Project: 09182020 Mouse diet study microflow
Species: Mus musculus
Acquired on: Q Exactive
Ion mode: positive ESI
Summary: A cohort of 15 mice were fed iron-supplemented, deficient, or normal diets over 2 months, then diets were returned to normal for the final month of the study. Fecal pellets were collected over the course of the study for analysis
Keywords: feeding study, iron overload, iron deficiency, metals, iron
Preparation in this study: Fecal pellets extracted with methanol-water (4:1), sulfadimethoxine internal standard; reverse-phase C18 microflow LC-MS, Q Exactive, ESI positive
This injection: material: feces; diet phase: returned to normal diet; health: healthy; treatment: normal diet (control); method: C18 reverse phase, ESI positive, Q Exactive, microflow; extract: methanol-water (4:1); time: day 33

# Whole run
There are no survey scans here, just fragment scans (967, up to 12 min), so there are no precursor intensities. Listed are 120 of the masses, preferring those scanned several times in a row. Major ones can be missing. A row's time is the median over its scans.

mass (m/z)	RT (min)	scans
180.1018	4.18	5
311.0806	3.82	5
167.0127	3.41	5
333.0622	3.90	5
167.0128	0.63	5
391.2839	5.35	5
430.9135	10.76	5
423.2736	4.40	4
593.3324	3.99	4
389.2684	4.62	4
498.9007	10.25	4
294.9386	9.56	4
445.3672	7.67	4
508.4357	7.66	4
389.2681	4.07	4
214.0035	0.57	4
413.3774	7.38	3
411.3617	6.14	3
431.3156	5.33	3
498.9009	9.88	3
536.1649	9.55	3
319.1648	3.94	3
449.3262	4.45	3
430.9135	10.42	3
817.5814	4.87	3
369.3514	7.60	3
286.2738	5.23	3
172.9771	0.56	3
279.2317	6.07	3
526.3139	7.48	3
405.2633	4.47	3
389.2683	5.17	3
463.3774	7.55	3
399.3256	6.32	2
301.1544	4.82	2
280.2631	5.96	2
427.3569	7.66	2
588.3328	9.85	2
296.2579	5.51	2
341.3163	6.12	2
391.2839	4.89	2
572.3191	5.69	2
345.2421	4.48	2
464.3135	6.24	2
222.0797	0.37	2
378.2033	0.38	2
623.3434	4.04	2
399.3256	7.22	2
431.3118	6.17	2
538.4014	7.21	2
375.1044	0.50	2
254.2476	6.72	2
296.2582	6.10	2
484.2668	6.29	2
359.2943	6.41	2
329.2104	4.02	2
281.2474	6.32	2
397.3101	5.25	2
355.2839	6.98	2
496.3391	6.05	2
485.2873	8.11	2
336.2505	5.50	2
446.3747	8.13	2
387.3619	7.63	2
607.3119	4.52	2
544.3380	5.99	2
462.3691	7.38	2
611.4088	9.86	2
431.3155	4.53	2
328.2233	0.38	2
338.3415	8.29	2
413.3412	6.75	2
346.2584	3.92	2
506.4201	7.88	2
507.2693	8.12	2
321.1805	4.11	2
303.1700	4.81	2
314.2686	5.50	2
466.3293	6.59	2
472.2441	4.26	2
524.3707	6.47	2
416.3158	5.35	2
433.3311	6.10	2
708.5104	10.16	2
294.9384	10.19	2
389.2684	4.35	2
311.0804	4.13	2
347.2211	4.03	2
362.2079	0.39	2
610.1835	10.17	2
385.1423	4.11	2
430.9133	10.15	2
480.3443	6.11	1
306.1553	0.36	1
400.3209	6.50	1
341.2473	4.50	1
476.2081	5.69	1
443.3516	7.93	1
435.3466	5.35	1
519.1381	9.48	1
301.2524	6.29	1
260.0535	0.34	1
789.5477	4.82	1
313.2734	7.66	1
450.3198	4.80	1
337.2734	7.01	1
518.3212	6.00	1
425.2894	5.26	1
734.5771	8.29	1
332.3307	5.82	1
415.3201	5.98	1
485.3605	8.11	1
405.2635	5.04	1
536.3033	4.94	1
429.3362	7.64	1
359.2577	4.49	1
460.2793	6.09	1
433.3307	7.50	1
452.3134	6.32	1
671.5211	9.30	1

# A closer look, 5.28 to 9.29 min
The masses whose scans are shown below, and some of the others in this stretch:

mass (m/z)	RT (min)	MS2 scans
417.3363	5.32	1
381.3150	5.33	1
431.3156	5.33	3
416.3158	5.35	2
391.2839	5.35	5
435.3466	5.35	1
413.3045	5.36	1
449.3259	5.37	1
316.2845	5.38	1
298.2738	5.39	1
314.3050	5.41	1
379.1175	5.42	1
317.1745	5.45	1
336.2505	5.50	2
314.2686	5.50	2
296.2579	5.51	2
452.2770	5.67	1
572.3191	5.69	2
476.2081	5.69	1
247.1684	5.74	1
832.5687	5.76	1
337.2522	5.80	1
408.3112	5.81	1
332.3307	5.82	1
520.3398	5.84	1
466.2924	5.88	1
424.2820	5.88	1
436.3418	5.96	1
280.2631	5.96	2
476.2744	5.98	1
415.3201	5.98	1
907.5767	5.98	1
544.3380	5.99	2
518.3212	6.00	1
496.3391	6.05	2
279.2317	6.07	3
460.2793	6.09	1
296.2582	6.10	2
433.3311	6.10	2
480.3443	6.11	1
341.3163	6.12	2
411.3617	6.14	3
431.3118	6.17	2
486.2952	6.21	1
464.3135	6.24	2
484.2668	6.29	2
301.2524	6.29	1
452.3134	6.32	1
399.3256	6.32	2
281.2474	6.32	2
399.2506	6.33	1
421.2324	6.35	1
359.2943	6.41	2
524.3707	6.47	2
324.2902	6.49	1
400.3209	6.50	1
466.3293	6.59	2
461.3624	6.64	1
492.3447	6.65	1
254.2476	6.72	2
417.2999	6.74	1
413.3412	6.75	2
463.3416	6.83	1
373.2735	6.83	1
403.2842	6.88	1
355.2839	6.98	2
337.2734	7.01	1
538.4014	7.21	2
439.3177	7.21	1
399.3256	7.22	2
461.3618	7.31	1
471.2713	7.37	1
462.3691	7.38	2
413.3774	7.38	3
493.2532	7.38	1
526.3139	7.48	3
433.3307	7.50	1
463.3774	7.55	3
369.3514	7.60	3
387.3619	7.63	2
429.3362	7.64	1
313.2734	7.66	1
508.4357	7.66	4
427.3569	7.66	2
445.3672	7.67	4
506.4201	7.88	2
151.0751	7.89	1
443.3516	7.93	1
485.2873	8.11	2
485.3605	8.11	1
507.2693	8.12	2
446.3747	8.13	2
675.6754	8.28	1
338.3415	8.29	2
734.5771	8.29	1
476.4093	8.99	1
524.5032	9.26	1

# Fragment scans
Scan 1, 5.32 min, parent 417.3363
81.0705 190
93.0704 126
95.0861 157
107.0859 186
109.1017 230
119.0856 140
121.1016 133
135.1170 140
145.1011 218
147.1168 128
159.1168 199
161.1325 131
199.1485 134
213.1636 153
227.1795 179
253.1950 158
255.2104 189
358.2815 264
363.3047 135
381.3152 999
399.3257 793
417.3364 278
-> Composition C27H45O3+; not identified further. Confidence 1.00. Likely class: Steroids and steroid derivatives.
Fragment ions: m/z 81.0705 C6H9+ | m/z 93.0704 C7H9+ | m/z 95.0861 C7H11+ | m/z 107.0859 C8H11+ | m/z 109.1017 C8H13+ | m/z 119.0856 C9H11+ | m/z 121.1016 C9H13+ | m/z 135.1170 C10H15+ | m/z 145.1011 C11H13+ | m/z 147.1168 C11H15+ | m/z 159.1168 C12H15+ | m/z 161.1325 C12H17+ | m/z 199.1485 C15H19+ | m/z 213.1636 C16H21+ | m/z 227.1795 C17H23+ | m/z 255.2104 C19H27+ | m/z 363.3047 C27H39+ | m/z 381.3152 C27H41O+ | m/z 399.3257 C27H43O2+ | m/z 417.3364 C27H45O3+ precursor

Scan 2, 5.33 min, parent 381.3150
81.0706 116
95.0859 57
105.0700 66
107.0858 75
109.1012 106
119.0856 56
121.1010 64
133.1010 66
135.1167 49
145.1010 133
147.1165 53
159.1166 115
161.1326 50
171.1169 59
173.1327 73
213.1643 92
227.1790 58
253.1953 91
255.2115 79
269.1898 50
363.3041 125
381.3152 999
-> Composition C27H41O+; not identified further. Confidence 1.00. Likely class: Steroids and steroid derivatives. Possibly formed in the source.
Fragment ions: m/z 81.0706 C6H9+ | m/z 95.0859 C7H11+ | m/z 105.0700 C8H9+ | m/z 107.0858 C8H11+ | m/z 109.1012 C8H13+ | m/z 119.0856 C9H11+ | m/z 121.1010 C9H13+ | m/z 133.1010 C10H13+ | m/z 135.1167 C10H15+ | m/z 145.1010 C11H13+ | m/z 147.1165 C11H15+ | m/z 159.1166 C12H15+ | m/z 161.1326 C12H17+ | m/z 171.1169 C13H15+ | m/z 173.1327 C13H17+ | m/z 213.1643 C16H21+ | m/z 227.1790 C17H23+ | m/z 253.1953 C19H25+ | m/z 255.2115 C19H27+ | m/z 269.1898 C19H25O+ | m/z 363.3041 C27H39+ | m/z 381.3152 C27H41O+ precursor

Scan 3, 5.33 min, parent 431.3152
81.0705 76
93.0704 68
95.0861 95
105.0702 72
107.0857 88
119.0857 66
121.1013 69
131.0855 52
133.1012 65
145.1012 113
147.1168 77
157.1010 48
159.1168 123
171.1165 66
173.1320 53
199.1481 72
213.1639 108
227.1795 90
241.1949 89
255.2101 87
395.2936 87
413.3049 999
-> Composition C27H43O4+; not identified further. Confidence 1.00. Likely class: Steroids and steroid derivatives.
Fragment ions: m/z 81.0705 C6H9+ | m/z 93.0704 C7H9+ | m/z 95.0861 C7H11+ | m/z 105.0702 C8H9+ | m/z 107.0857 C8H11+ | m/z 119.0857 C9H11+ | m/z 121.1013 C9H13+ | m/z 131.0855 C10H11+ | m/z 133.1012 C10H13+ | m/z 145.1012 C11H13+ | m/z 147.1168 C11H15+ | m/z 157.1010 C12H13+ | m/z 159.1168 C12H15+ | m/z 171.1165 C13H15+ | m/z 173.1320 C13H17+ | m/z 199.1481 C15H19+ | m/z 213.1639 C16H21+ | m/z 227.1795 C17H23+ | m/z 241.1949 C18H25+ | m/z 255.2101 C19H27+ | m/z 413.3049 C27H41O3+

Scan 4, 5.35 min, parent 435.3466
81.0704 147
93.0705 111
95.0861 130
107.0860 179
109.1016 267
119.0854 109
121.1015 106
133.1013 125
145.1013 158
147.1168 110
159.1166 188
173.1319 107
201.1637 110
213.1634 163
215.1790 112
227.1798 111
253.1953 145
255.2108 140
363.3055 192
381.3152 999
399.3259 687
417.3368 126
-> Composition C27H47O4+; not identified further. Confidence 1.00. Likely class: Steroids and steroid derivatives.
Fragment ions: m/z 81.0704 C6H9+ | m/z 93.0705 C7H9+ | m/z 95.0861 C7H11+ | m/z 107.0860 C8H11+ | m/z 109.1016 C8H13+ | m/z 119.0854 C9H11+ | m/z 121.1015 C9H13+ | m/z 133.1013 C10H13+ | m/z 145.1013 C11H13+ | m/z 147.1168 C11H15+ | m/z 159.1166 C12H15+ | m/z 173.1319 C13H17+ | m/z 201.1637 C15H21+ | m/z 213.1634 C16H21+ | m/z 215.1790 C16H23+ | m/z 227.1798 C17H23+ | m/z 363.3055 C27H39+ | m/z 381.3152 C27H41O+ | m/z 399.3259 C27H43O2+ | m/z 417.3368 C27H45O3+

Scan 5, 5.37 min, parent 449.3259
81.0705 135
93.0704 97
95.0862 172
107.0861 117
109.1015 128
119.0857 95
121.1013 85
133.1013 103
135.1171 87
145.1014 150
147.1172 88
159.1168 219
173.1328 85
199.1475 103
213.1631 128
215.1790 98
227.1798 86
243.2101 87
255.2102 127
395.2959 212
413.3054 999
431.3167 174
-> Composition C27H45O5+; not identified further. Confidence 0.99. Likely class: Steroids and steroid derivatives.
Fragment ions: m/z 81.0705 C6H9+ | m/z 93.0704 C7H9+ | m/z 95.0862 C7H11+ | m/z 107.0861 C8H11+ | m/z 109.1015 C8H13+ | m/z 119.0857 C9H11+ | m/z 121.1013 C9H13+ | m/z 133.1013 C10H13+ | m/z 135.1171 C10H15+ | m/z 145.1014 C11H13+ | m/z 147.1172 C11H15+ | m/z 159.1168 C12H15+ | m/z 173.1328 C13H17+ | m/z 199.1475 C15H19+ | m/z 213.1631 C16H21+ | m/z 215.1790 C16H23+ | m/z 227.1798 C17H23+ | m/z 243.2101 C18H27+ | m/z 255.2102 C19H27+ | m/z 395.2959 C27H39O2+ | m/z 413.3054 C27H41O3+ | m/z 431.3167 C27H43O4+

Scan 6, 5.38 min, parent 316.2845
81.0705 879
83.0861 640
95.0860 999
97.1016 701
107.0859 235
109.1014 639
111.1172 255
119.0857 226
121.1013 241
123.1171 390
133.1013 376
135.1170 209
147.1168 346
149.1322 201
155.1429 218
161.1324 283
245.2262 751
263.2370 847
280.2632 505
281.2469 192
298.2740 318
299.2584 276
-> Composition C18H38NO3+; not identified further. Confidence 1.00.
Fragment ions: m/z 81.0705 C6H9+ | m/z 83.0861 C6H11+ | m/z 95.0860 C7H11+ | m/z 97.1016 C7H13+ | m/z 107.0859 C8H11+ | m/z 109.1014 C8H13+ | m/z 111.1172 C8H15+ | m/z 119.0857 C9H11+ | m/z 121.1013 C9H13+ | m/z 123.1171 C9H15+ | m/z 133.1013 C10H13+ | m/z 135.1170 C10H15+ | m/z 147.1168 C11H15+ | m/z 149.1322 C11H17+ | m/z 155.1429 C10H19O+ | m/z 161.1324 C12H17+ | m/z 245.2262 C18H29+ | m/z 263.2370 C18H31O+ | m/z 280.2632 C18H34NO+ | m/z 298.2740 C18H36NO2+ | m/z 299.2584 C18H35O3+

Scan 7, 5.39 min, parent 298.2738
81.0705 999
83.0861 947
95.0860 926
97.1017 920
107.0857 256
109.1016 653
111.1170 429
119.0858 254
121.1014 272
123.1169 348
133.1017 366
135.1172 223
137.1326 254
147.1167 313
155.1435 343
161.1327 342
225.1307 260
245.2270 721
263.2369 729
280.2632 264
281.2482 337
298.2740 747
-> Composition C18H36NO2+; not identified further. Confidence 1.00. Likely class: Fatty Acyls.
Ranked candidates for C18H35NO2 [M+H]+: CCCCCCCCCC(=O)CCCCCCCC(N)=O (in silico) (0.17) | 8-(3-octyloxiran-2-yl)octanamide, CCCCCCCCC1OC1CCCCCCCC(N)=O (0.04) | other (0.79)
Fragment ions: m/z 81.0705 C6H9+ | m/z 83.0861 C6H11+ | m/z 95.0860 C7H11+ | m/z 97.1017 C7H13+ | m/z 107.0857 C8H11+ | m/z 109.1016 C8H13+ | m/z 111.1170 C8H15+ | m/z 119.0858 C9H11+ | m/z 121.1014 C9H13+ | m/z 123.1169 C9H15+ | m/z 133.1017 C10H13+ | m/z 135.1172 C10H15+ | m/z 137.1326 C10H17+ | m/z 147.1167 C11H15+ | m/z 155.1435 C10H19O+ | m/z 161.1327 C12H17+ | m/z 245.2270 C18H29+ | m/z 263.2369 C18H31O+ | m/z 280.2632 C18H34NO+ | m/z 281.2482 C18H33O2+ | m/z 298.2740 C18H36NO2+ precursor

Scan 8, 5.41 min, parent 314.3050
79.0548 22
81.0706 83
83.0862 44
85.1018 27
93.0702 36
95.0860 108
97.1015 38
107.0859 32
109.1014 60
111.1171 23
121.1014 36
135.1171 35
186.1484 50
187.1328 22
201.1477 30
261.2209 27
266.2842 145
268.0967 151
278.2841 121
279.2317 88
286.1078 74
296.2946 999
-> Ion C19H40NO2+, likely [M+H]+ of C19H39NO2; structure open. Confidence 0.94.
Fragment ions: m/z 81.0706 C6H9+ | m/z 83.0862 C6H11+ | m/z 95.0860 C7H11+ | m/z 109.1014 C8H13+ | m/z 186.1484 C10H20NO2+ | m/z 266.2842 C18H36N+ | m/z 278.2841 C19H36N+ | m/z 296.2946 C19H38NO+

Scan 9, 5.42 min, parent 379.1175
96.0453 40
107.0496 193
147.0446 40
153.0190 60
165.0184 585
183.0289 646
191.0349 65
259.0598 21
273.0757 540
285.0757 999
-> Composition C22H19O6+; not identified further. Confidence 1.00. Likely class: Diarylheptanoids.
Fragment ions: m/z 107.0496 C7H7O+ | m/z 147.0446 C9H7O2+ | m/z 153.0190 C7H5O4+ | m/z 165.0184 C8H5O4+ | m/z 183.0289 C8H7O5+ | m/z 191.0349 C10H7O4+ | m/z 273.0757 C15H13O5+ | m/z 285.0757 C16H13O5+

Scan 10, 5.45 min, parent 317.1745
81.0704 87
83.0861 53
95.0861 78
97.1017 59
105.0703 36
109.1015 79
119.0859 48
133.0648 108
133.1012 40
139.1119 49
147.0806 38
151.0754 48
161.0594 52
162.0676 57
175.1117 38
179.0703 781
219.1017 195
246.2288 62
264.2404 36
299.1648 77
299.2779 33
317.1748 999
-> Composition C19H25O4+; not identified further. Confidence 0.99.
Fragment ions: m/z 81.0704 C6H9+ | m/z 83.0861 C6H11+ | m/z 95.0861 C7H11+ | m/z 97.1017 C7H13+ | m/z 105.0703 C8H9+ | m/z 109.1015 C8H13+ | m/z 119.0859 C9H11+ | m/z 133.0648 C9H9O+ | m/z 133.1012 C10H13+ | m/z 139.1119 C9H15O+ | m/z 147.0806 C10H11O+ | m/z 151.0754 C9H11O2+ | m/z 161.0594 C10H9O2+ | m/z 175.1117 C12H15O+ | m/z 179.0703 C10H11O3+ | m/z 219.1017 C13H15O3+ | m/z 299.1648 C19H23O3+ | m/z 317.1748 C19H25O4+ precursor

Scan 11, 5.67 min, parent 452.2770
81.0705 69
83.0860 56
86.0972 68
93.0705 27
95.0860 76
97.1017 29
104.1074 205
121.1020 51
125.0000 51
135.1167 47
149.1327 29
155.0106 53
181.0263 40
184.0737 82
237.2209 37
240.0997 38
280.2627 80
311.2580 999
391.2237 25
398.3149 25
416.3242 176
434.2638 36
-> Composition C21H43NO7P+; not identified further. Confidence 1.00. Likely class: Glycerophospholipids.
Fragment ions: m/z 81.0705 C6H9+ | m/z 83.0860 C6H11+ | m/z 86.0972 C5H12N+ | m/z 95.0860 C7H11+ | m/z 104.1074 C5H14NO+ | m/z 121.1020 C9H13+ | m/z 125.0000 C2H6O4P+ | m/z 135.1167 C10H15+ | m/z 155.0106 C3H8O5P+ | m/z 181.0263 C5H10O5P+ | m/z 184.0737 C5H15NO4P+ | m/z 311.2580 C19H35O3+

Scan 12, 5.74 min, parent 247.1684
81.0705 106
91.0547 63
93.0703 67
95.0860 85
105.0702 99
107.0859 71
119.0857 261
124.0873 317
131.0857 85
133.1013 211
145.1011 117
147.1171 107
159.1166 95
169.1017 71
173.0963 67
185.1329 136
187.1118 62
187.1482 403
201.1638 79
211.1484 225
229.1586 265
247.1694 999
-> Composition C16H23O2+; not identified further. Confidence 1.00.
Fragment ions: m/z 81.0705 C6H9+ | m/z 91.0547 C7H7+ | m/z 93.0703 C7H9+ | m/z 95.0860 C7H11+ | m/z 105.0702 C8H9+ | m/z 107.0859 C8H11+ | m/z 119.0857 C9H11+ | m/z 131.0857 C10H11+ | m/z 133.1013 C10H13+ | m/z 145.1011 C11H13+ | m/z 147.1171 C11H15+ | m/z 159.1166 C12H15+ | m/z 169.1017 C13H13+ | m/z 173.0963 C12H13O+ | m/z 185.1329 C14H17+ | m/z 187.1118 C13H15O+ | m/z 187.1482 C14H19+ | m/z 201.1638 C15H21+ | m/z 211.1484 C16H19+ | m/z 229.1586 C16H21O+ | m/z 247.1694 C16H23O2+ precursor

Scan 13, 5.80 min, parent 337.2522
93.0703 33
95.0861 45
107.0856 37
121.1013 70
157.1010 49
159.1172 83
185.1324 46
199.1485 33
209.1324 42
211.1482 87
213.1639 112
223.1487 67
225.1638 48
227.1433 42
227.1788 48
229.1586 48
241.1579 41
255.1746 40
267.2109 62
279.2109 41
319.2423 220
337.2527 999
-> Composition C24H33O+; not identified further. Confidence 0.99.
Fragment ions: m/z 93.0703 C7H9+ | m/z 95.0861 C7H11+ | m/z 107.0856 C8H11+ | m/z 121.1013 C9H13+ | m/z 157.1010 C12H13+ | m/z 159.1172 C12H15+ | m/z 185.1324 C14H17+ | m/z 199.1485 C15H19+ | m/z 209.1324 C16H17+ | m/z 211.1482 C16H19+ | m/z 213.1639 C16H21+ | m/z 223.1487 C17H19+ | m/z 225.1638 C17H21+ | m/z 227.1433 C16H19O+ | m/z 227.1788 C17H23+ | m/z 229.1586 C16H21O+ | m/z 255.1746 C18H23O+ | m/z 267.2109 C20H27+ | m/z 279.2109 C21H27+ | m/z 319.2423 C24H31+ | m/z 337.2527 C24H33O+ precursor

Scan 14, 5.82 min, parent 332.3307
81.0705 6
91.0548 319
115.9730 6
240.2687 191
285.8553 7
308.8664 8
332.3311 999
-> Composition C23H42N+; not identified further. Confidence 1.00. Likely class: Benzene and substituted derivatives.
Fragment ions: m/z 91.0548 C7H7+ | m/z 240.2687 C16H34N+ | m/z 332.3311 C23H42N+ precursor

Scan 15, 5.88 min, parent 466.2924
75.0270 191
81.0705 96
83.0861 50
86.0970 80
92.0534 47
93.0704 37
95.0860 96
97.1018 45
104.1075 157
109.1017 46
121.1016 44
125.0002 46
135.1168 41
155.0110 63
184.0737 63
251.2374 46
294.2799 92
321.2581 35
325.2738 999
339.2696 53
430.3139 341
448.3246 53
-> Composition C22H45NO7P+; not identified further. Confidence 1.00. Likely class: Glycerophospholipids.
Fragment ions: m/z 81.0705 C6H9+ | m/z 83.0861 C6H11+ | m/z 86.0970 C5H12N+ | m/z 95.0860 C7H11+ | m/z 97.1018 C7H13+ | m/z 104.1075 C5H14NO+ | m/z 109.1017 C8H13+ | m/z 121.1016 C9H13+ | m/z 125.0002 C2H6O4P+ | m/z 135.1168 C10H15+ | m/z 155.0110 C3H8O5P+ | m/z 184.0737 C5H15NO4P+ | m/z 251.2374 C17H31O+ | m/z 294.2799 C19H36NO+ | m/z 325.2738 C20H37O3+

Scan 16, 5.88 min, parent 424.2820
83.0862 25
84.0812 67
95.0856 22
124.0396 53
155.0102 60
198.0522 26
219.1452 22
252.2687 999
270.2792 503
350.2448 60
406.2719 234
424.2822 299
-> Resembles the [M+H]+ spectrum of LPE O-16:1 (m/z 438.2979); the precursor differs by -CH2. That gives C20H42NO6P ([M+H]+). Suggests one CH2 fewer (demethylated form or lower homolog).
Fragment ions: m/z 83.0862 C6H11+ | m/z 84.0812 C5H10N+ | m/z 95.0856 C7H11+ | m/z 155.0102 C3H8O5P+ | m/z 198.0522 C5H13NO5P+ | m/z 252.2687 C17H34N+ | m/z 270.2792 C17H36NO+ | m/z 406.2719 C20H41NO5P+ | m/z 424.2822 C20H43NO6P+ precursor

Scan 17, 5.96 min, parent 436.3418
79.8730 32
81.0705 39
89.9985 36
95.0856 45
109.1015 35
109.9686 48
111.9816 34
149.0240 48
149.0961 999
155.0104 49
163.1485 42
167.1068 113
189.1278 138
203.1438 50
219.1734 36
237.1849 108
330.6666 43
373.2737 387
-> Composition C26H46NO4+; not identified further. Confidence 0.99.
Fragment ions: m/z 95.0856 C7H11+ | m/z 149.0240 C8H5O3+ | m/z 149.0961 C10H13O+ | m/z 163.1485 C12H19+ | m/z 167.1068 C10H15O2+ | m/z 189.1278 C13H17O+ | m/z 203.1438 C14H19O+ | m/z 237.1849 C15H25O2+ | m/z 373.2737 C24H37O3+

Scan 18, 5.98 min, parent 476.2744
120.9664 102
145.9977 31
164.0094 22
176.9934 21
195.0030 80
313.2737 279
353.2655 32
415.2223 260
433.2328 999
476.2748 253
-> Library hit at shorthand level: LPE 16:0 | C21H44NO7P | [M+Na]+. Compound class: lysophosphatidylethanolamine.
Fragment ions: m/z 145.9977 C2H6NNaO3P+ | m/z 164.0094 C2H8NNaO4P+ | m/z 176.9934 C3H7NaO5P+ | m/z 195.0030 C3H9NaO6P+ | m/z 313.2737 C19H37O3+ | m/z 415.2223 C19H37NaO6P+ | m/z 433.2328 C19H39NaO7P+ | m/z 476.2748 C21H44NNaO7P+ precursor

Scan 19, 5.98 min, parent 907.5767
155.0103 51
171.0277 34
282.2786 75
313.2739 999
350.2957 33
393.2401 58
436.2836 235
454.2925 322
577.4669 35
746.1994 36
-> Elutes with scan 18, and the two masses fit one molecule, C21H44NO7P, as [M+Na]+ there and [2M+H]+ here. That would make the ion C42H89N2O14P2+.
Fragment ions: m/z 155.0103 C3H8O5P+ | m/z 282.2786 C18H36NO+ | m/z 313.2739 C19H37O3+ | m/z 436.2836 C21H43NO6P+ | m/z 454.2925 C21H45NO7P+

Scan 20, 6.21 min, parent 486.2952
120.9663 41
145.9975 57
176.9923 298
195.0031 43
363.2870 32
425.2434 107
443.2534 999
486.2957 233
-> [M+Na]+ of LPE O-18:2, C23H46NO6P. Confidence 0.90.
Fragment ions: m/z 145.9975 C2H6NNaO3P+ | m/z 176.9923 C3H7NaO5P+ | m/z 195.0031 C3H9NaO6P+ | m/z 425.2434 C21H39NaO5P+ | m/z 443.2534 C21H41NaO6P+ | m/z 486.2957 C23H46NNaO6P+ precursor

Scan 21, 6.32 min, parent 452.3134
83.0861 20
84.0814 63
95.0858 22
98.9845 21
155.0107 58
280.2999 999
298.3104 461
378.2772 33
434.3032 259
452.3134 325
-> [M+H]+ of LPE O-17:1, C22H46NO6P. Confidence 0.95.
Fragment ions: m/z 84.0814 C5H10N+ | m/z 155.0107 C3H8O5P+ | m/z 280.2999 C19H38N+ | m/z 298.3104 C19H40NO+ | m/z 434.3032 C22H45NO5P+ | m/z 452.3134 C22H47NO6P+ precursor

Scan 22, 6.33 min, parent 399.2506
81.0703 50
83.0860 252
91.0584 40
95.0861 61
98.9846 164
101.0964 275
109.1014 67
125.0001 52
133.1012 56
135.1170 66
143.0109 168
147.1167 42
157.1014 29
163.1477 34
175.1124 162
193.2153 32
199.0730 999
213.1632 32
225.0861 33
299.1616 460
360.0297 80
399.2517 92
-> Tentative: Tri(butoxyethyl)phosphate (C18H39O7P, [M+H]+), CCCCOCCOP(=O)(OCCOCCCC)OCCOCCCC, or a close isomer. Belongs to Organic acids and derivatives > Organic phosphoric acids and derivatives.
Fragment ions: m/z 83.0860 C6H11+ | m/z 98.9846 H4O4P+ | m/z 101.0964 C6H13O+ | m/z 125.0001 C2H6O4P+ | m/z 143.0109 C2H8O5P+ | m/z 199.0730 C6H16O5P+ | m/z 299.1616 C12H28O6P+ | m/z 399.2517 C18H40O7P+ precursor

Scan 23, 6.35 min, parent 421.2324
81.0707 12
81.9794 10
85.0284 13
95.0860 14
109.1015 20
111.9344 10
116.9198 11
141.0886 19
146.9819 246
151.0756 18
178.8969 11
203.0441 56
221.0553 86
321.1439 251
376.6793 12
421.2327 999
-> Comes out with scan 22, and the two masses fit one molecule, C18H39O7P, as [M+H]+ there and [M+Na]+ here. So this ion is probably C18H39NaO7P+.
Ranked candidates for C18H39O7P [M+Na]+: Tri(butoxyethyl)phosphate, CCCCOCCOP(=O)(OCCOCCCC)OCCOCCCC (0.17) | other (0.83)
Fragment ions: m/z 81.0707 C6H9+ | m/z 85.0284 C4H5O2+ | m/z 95.0860 C7H11+ | m/z 109.1015 C8H13+ | m/z 141.0886 C6H14NaO2+ | m/z 146.9819 C2H5NaO4P+ | m/z 151.0756 C9H11O2+ | m/z 203.0441 C6H13NaO4P+ | m/z 221.0553 C6H15NaO5P+ | m/z 321.1439 C12H27NaO6P+ | m/z 421.2327 C18H39NaO7P+ precursor

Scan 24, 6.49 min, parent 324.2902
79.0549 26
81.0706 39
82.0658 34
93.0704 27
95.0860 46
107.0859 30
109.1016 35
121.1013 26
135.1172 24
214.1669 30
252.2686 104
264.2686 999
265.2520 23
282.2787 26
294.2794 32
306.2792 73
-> Lipid Cer 18:1;O2/2:0 (C20H39NO3, [M+H-H2O]+), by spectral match. (ceramide).
Fragment ions: m/z 79.0549 C6H7+ | m/z 81.0706 C6H9+ | m/z 93.0704 C7H9+ | m/z 95.0860 C7H11+ | m/z 107.0859 C8H11+ | m/z 109.1016 C8H13+ | m/z 121.1013 C9H13+ | m/z 135.1172 C10H15+ | m/z 252.2686 C17H34N+ | m/z 264.2686 C18H34N+ | m/z 282.2787 C18H36NO+ | m/z 294.2794 C19H36NO+ | m/z 306.2792 C20H36NO+

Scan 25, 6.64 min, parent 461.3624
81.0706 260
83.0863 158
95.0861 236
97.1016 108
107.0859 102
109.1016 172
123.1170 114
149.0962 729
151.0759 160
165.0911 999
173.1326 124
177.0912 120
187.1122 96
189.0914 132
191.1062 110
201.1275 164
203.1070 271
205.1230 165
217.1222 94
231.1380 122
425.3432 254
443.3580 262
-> Composition C29H49O4+; not identified further. Confidence 0.99. Likely class: Prenol lipids.
Fragment ions: m/z 81.0706 C6H9+ | m/z 83.0863 C6H11+ | m/z 95.0861 C7H11+ | m/z 97.1016 C7H13+ | m/z 107.0859 C8H11+ | m/z 109.1016 C8H13+ | m/z 123.1170 C9H15+ | m/z 149.0962 C10H13O+ | m/z 151.0759 C9H11O2+ | m/z 165.0911 C10H13O2+ | m/z 173.1326 C13H17+ | m/z 177.0912 C11H13O2+ | m/z 187.1122 C13H15O+ | m/z 189.0914 C12H13O2+ | m/z 191.1062 C12H15O2+ | m/z 201.1275 C14H17O+ | m/z 203.1070 C13H15O2+ | m/z 205.1230 C13H17O2+ | m/z 217.1222 C14H17O2+ | m/z 231.1380 C15H19O2+ | m/z 425.3432 C29H45O2+

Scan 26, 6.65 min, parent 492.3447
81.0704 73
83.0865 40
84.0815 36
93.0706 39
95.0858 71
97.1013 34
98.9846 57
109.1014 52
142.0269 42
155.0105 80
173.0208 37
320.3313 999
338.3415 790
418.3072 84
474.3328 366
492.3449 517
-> [M+H]+ of LPE O-20:2, C25H50NO6P. Confidence 0.93.
Fragment ions: m/z 81.0704 C6H9+ | m/z 83.0865 C6H11+ | m/z 95.0858 C7H11+ | m/z 98.9846 H4O4P+ | m/z 109.1014 C8H13+ | m/z 142.0269 C2H9NO4P+ | m/z 155.0105 C3H8O5P+ | m/z 320.3313 C22H42N+ | m/z 338.3415 C22H44NO+ | m/z 492.3449 C25H51NO6P+ precursor

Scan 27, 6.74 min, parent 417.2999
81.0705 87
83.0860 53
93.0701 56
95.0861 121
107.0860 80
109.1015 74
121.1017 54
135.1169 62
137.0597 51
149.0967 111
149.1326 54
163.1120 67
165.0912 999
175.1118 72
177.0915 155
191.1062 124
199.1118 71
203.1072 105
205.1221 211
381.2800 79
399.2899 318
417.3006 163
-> Composition C26H41O4+; not identified further. Confidence 1.00. Likely class: Prenol lipids.
Fragment ions: m/z 81.0705 C6H9+ | m/z 83.0860 C6H11+ | m/z 93.0701 C7H9+ | m/z 95.0861 C7H11+ | m/z 107.0860 C8H11+ | m/z 109.1015 C8H13+ | m/z 121.1017 C9H13+ | m/z 135.1169 C10H15+ | m/z 137.0597 C8H9O2+ | m/z 149.0967 C10H13O+ | m/z 149.1326 C11H17+ | m/z 163.1120 C11H15O+ | m/z 165.0912 C10H13O2+ | m/z 175.1118 C12H15O+ | m/z 177.0915 C11H13O2+ | m/z 191.1062 C12H15O2+ | m/z 199.1118 C14H15O+ | m/z 203.1072 C13H15O2+ | m/z 205.1221 C13H17O2+ | m/z 381.2800 C26H37O2+ | m/z 399.2899 C26H39O3+ | m/z 417.3006 C26H41O4+ precursor

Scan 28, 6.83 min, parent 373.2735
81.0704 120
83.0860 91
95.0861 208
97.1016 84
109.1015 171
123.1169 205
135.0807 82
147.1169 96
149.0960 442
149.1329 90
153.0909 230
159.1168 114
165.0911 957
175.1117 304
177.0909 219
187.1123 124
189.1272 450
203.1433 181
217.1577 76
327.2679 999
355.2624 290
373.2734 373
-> Composition C24H37O3+; not identified further. Confidence 0.99.
Fragment ions: m/z 81.0704 C6H9+ | m/z 83.0860 C6H11+ | m/z 95.0861 C7H11+ | m/z 97.1016 C7H13+ | m/z 109.1015 C8H13+ | m/z 123.1169 C9H15+ | m/z 135.0807 C9H11O+ | m/z 147.1169 C11H15+ | m/z 149.0960 C10H13O+ | m/z 149.1329 C11H17+ | m/z 153.0909 C9H13O2+ | m/z 159.1168 C12H15+ | m/z 165.0911 C10H13O2+ | m/z 175.1117 C12H15O+ | m/z 177.0909 C11H13O2+ | m/z 187.1123 C13H15O+ | m/z 189.1272 C13H17O+ | m/z 203.1433 C14H19O+ | m/z 327.2679 C23H35O+ | m/z 373.2734 C24H37O3+ precursor

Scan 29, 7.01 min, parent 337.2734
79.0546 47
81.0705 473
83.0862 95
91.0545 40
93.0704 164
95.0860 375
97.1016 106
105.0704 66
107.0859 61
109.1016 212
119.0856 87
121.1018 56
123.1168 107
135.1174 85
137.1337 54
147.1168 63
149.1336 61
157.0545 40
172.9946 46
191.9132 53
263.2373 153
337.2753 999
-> Composition C21H37O3+; not identified further. Confidence 1.00.
Fragment ions: m/z 79.0546 C6H7+ | m/z 81.0705 C6H9+ | m/z 83.0862 C6H11+ | m/z 91.0545 C7H7+ | m/z 93.0704 C7H9+ | m/z 95.0860 C7H11+ | m/z 97.1016 C7H13+ | m/z 105.0704 C8H9+ | m/z 107.0859 C8H11+ | m/z 109.1016 C8H13+ | m/z 119.0856 C9H11+ | m/z 121.1018 C9H13+ | m/z 123.1168 C9H15+ | m/z 135.1174 C10H15+ | m/z 147.1168 C11H15+ | m/z 149.1336 C11H17+ | m/z 263.2373 C18H31O+ | m/z 337.2753 C21H37O3+ precursor

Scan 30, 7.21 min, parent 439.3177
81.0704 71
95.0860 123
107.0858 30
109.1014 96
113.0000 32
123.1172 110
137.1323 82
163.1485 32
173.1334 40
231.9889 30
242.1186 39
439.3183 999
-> Composition C27H44NaO3+; not identified further. Another ion of the same compound would help confirm this. Confidence 0.96.
Fragment ions: m/z 81.0704 C6H9+ | m/z 95.0860 C7H11+ | m/z 107.0858 C8H11+ | m/z 109.1014 C8H13+ | m/z 123.1172 C9H15+ | m/z 137.1323 C10H17+ | m/z 163.1485 C12H19+ | m/z 173.1334 C13H17+ | m/z 439.3183 C27H44NaO3+ precursor

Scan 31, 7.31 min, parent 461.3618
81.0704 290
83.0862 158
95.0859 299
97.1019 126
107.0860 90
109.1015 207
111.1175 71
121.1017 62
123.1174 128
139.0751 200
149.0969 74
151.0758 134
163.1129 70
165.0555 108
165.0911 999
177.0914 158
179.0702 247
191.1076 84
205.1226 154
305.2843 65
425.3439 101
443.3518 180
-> Composition C29H49O4+; not identified further. Confidence 0.98. Likely class: Prenol lipids.
Fragment ions: m/z 81.0704 C6H9+ | m/z 83.0862 C6H11+ | m/z 95.0859 C7H11+ | m/z 97.1019 C7H13+ | m/z 107.0860 C8H11+ | m/z 109.1015 C8H13+ | m/z 111.1175 C8H15+ | m/z 121.1017 C9H13+ | m/z 123.1174 C9H15+ | m/z 139.0751 C8H11O2+ | m/z 149.0969 C10H13O+ | m/z 151.0758 C9H11O2+ | m/z 163.1129 C11H15O+ | m/z 165.0555 C9H9O3+ | m/z 165.0911 C10H13O2+ | m/z 177.0914 C11H13O2+ | m/z 179.0702 C10H11O3+ | m/z 191.1076 C12H15O2+ | m/z 205.1226 C13H17O2+ | m/z 305.2843 C21H37O+ | m/z 443.3518 C29H47O3+

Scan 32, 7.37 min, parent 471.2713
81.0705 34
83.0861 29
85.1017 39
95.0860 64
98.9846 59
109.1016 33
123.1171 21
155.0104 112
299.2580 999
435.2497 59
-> [M+H]+ of LPG 15:0, C21H43O9P. Confidence 0.92.
Fragment ions: m/z 95.0860 C7H11+ | m/z 98.9846 H4O4P+ | m/z 155.0104 C3H8O5P+ | m/z 299.2580 C18H35O3+

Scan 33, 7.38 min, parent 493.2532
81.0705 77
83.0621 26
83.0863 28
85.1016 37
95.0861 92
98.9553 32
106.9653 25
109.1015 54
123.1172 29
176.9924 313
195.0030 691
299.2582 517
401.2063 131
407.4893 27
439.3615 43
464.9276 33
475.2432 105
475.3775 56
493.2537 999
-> Appears at about the same time as scan 32, and the two masses fit one molecule, C21H43O9P, as [M+H]+ there and [M+Na]+ here. [M+Na]+ of LPG 15:0, C21H43O9P. Confidence 0.92.
Fragment ions: m/z 81.0705 C6H9+ | m/z 83.0863 C6H11+ | m/z 85.1016 C6H13+ | m/z 95.0861 C7H11+ | m/z 109.1015 C8H13+ | m/z 123.1172 C9H15+ | m/z 176.9924 C3H7NaO5P+ | m/z 195.0030 C3H9NaO6P+ | m/z 299.2582 C18H35O3+ | m/z 401.2063 C18H35NaO6P+ | m/z 475.2432 C21H41NaO8P+ | m/z 493.2537 C21H43NaO9P+ precursor

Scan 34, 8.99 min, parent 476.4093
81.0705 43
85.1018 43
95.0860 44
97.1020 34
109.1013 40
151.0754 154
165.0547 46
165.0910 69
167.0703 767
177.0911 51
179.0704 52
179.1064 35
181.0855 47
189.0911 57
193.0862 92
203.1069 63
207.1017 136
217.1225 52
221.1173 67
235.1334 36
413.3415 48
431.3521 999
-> Formula only (level 4): C30H53NO3, [M+H]+.
Fragment ions: m/z 81.0705 C6H9+ | m/z 85.1018 C6H13+ | m/z 95.0860 C7H11+ | m/z 109.1013 C8H13+ | m/z 151.0754 C9H11O2+ | m/z 165.0547 C9H9O3+ | m/z 165.0910 C10H13O2+ | m/z 167.0703 C9H11O3+ | m/z 177.0911 C11H13O2+ | m/z 179.0704 C10H11O3+ | m/z 181.0855 C10H13O3+ | m/z 189.0911 C12H13O2+ | m/z 193.0862 C11H13O3+ | m/z 203.1069 C13H15O2+ | m/z 207.1017 C12H15O3+ | m/z 217.1225 C14H17O2+ | m/z 221.1173 C13H17O3+ | m/z 413.3415 C28H45O2+ | m/z 431.3521 C28H47O3+

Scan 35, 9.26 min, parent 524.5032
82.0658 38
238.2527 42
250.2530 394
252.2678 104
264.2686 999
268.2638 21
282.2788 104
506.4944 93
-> Fragments are those of a ceramide. Mass fits Cer 33:1;O2, C33H65NO3, as [M+H]+.
Fragment ions: m/z 238.2527 C16H32N+ | m/z 250.2530 C17H32N+ | m/z 264.2686 C18H34N+ | m/z 282.2788 C18H36NO+ | m/z 506.4944 C33H64NO2+

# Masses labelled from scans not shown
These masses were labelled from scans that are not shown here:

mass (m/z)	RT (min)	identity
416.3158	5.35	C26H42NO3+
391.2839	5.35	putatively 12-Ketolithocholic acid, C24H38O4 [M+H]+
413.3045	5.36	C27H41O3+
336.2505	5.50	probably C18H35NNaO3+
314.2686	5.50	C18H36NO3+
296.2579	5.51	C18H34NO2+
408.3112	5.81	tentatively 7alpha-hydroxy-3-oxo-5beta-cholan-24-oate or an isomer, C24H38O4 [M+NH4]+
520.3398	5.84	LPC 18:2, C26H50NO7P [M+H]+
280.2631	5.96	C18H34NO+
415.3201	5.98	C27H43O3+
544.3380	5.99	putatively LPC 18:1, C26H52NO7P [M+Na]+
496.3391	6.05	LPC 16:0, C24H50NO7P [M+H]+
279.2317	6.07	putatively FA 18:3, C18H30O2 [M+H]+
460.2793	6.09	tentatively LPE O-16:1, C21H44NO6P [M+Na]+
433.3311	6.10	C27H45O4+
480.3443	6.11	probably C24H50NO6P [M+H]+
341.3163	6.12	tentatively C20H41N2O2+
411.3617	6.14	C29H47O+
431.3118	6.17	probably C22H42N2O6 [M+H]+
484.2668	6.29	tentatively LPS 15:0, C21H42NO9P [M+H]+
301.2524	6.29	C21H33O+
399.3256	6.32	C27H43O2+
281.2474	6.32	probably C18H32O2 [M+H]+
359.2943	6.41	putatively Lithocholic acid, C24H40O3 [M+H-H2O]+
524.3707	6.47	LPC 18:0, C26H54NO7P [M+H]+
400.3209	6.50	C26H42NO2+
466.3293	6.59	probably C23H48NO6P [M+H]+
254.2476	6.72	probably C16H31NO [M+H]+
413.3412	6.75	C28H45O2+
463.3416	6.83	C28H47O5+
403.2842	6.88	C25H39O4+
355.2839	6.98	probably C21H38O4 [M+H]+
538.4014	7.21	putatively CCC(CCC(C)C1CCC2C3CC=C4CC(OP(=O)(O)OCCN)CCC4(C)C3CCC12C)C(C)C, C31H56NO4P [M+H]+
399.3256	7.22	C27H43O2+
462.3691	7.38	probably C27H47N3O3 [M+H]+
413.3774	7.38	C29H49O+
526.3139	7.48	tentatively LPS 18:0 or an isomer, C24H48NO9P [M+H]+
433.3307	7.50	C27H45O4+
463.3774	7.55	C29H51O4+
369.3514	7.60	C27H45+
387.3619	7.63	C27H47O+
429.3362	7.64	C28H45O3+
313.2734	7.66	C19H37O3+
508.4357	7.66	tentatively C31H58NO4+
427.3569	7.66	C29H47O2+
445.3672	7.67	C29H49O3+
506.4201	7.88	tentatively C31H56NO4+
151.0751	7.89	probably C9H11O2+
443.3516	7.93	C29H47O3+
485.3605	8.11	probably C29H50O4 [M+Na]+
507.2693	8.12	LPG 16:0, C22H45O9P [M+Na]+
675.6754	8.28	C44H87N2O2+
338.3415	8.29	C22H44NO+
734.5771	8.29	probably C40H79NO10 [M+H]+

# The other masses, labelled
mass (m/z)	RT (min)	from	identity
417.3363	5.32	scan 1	C27H45O3+
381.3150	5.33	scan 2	C27H41O+
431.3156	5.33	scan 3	C27H43O4+
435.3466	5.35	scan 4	C27H47O4+
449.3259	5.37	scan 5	C27H45O5+
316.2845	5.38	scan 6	C18H38NO3+
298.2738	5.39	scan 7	C18H36NO2+
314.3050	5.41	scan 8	probably C19H39NO2 [M+H]+
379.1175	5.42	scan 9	C22H19O6+
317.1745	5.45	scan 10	C19H25O4+
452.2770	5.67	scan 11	C21H43NO7P+
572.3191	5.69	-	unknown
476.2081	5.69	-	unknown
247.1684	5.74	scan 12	C16H23O2+
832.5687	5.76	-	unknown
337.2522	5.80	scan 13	C24H33O+
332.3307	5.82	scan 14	C23H42N+
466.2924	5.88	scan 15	C22H45NO7P+
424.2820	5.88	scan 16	probably C20H42NO6P [M+H]+
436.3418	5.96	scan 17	C26H46NO4+
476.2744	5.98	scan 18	putatively LPE 16:0, C21H44NO7P [M+Na]+
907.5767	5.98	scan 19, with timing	probably [2M+H]+ of the molecule that gives 476.2744 (putatively LPE 16:0)
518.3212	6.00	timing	probably [M+Na]+ of the molecule that gives 496.3391 (LPC 16:0)
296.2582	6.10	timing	probably [M+NH4]+ of the molecule that gives 279.2317 (putatively FA 18:3)
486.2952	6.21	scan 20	LPE O-18:2, C23H46NO6P [M+Na]+
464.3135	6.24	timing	probably [M+H]+ of the molecule that gives 486.2952 (LPE O-18:2)
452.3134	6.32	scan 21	LPE O-17:1, C22H46NO6P [M+H]+
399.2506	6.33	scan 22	tentatively Tri(butoxyethyl)phosphate or an isomer, C18H39O7P [M+H]+, usually a lab contaminant
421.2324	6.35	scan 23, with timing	probably [M+Na]+ of the molecule that gives 399.2506 (tentatively Tri(butoxyethyl)phosphate or an isomer), usually a lab contaminant
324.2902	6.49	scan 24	putatively Cer 18:1;O2/2:0, C20H39NO3 [M+H-H2O]+
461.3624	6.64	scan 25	C29H49O4+
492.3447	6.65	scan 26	LPE O-20:2, C25H50NO6P [M+H]+
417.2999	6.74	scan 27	C26H41O4+
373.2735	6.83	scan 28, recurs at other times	C24H37O3+ (perhaps background, or a peak's tail)
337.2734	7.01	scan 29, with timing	probably [M+H-H2O]+ of the molecule that gives 355.2839 (C21H38O4)
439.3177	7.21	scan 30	probably C27H44NaO3+
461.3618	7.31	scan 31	C29H49O4+
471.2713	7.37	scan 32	LPG 15:0, C21H43O9P [M+H]+
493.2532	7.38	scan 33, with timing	probably [M+Na]+ of the molecule that gives 471.2713 (LPG 15:0)
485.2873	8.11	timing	probably [M+H]+ of the molecule that gives 507.2693 (LPG 16:0)
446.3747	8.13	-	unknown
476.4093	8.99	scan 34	probably C30H53NO3 [M+H]+
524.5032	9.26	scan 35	Cer 33:1;O2, C33H65NO3 [M+H]+

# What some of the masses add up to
- At 5.98 min, 2 masses probably come from one molecule, putatively LPE 16:0 (C21H44NO7P): 476.2744 [M+Na]+ and 907.5767 [2M+H]+.
- At 6.05 min, 2 masses probably come from one molecule, LPC 16:0 (C24H50NO7P): 496.3391 [M+H]+ and 518.3212 [M+Na]+.
- At 6.07 min, 2 masses probably come from one molecule, putatively FA 18:3 (C18H30O2): 279.2317 [M+H]+ and 296.2582 [M+NH4]+.
- At 6.21 min, 2 masses probably come from one molecule, LPE O-18:2 (C23H46NO6P): 486.2952 [M+Na]+ and 464.3135 [M+H]+.
- At 6.33 min, 2 masses probably come from one molecule, tentatively Tri(butoxyethyl)phosphate or an isomer (C18H39O7P), usually a lab contaminant: 399.2506 [M+H]+ and 421.2324 [M+Na]+.
- At 6.98 min, 2 masses probably come from one molecule, C21H38O4: 355.2839 [M+H]+ and 337.2734 [M+H-H2O]+.
- At 7.37 min, 2 masses probably come from one molecule, LPG 15:0 (C21H43O9P): 471.2713 [M+H]+ and 493.2532 [M+Na]+.
- At 8.12 min, 2 masses probably come from one molecule, LPG 16:0 (C22H45O9P): 507.2693 [M+Na]+ and 485.2873 [M+H]+.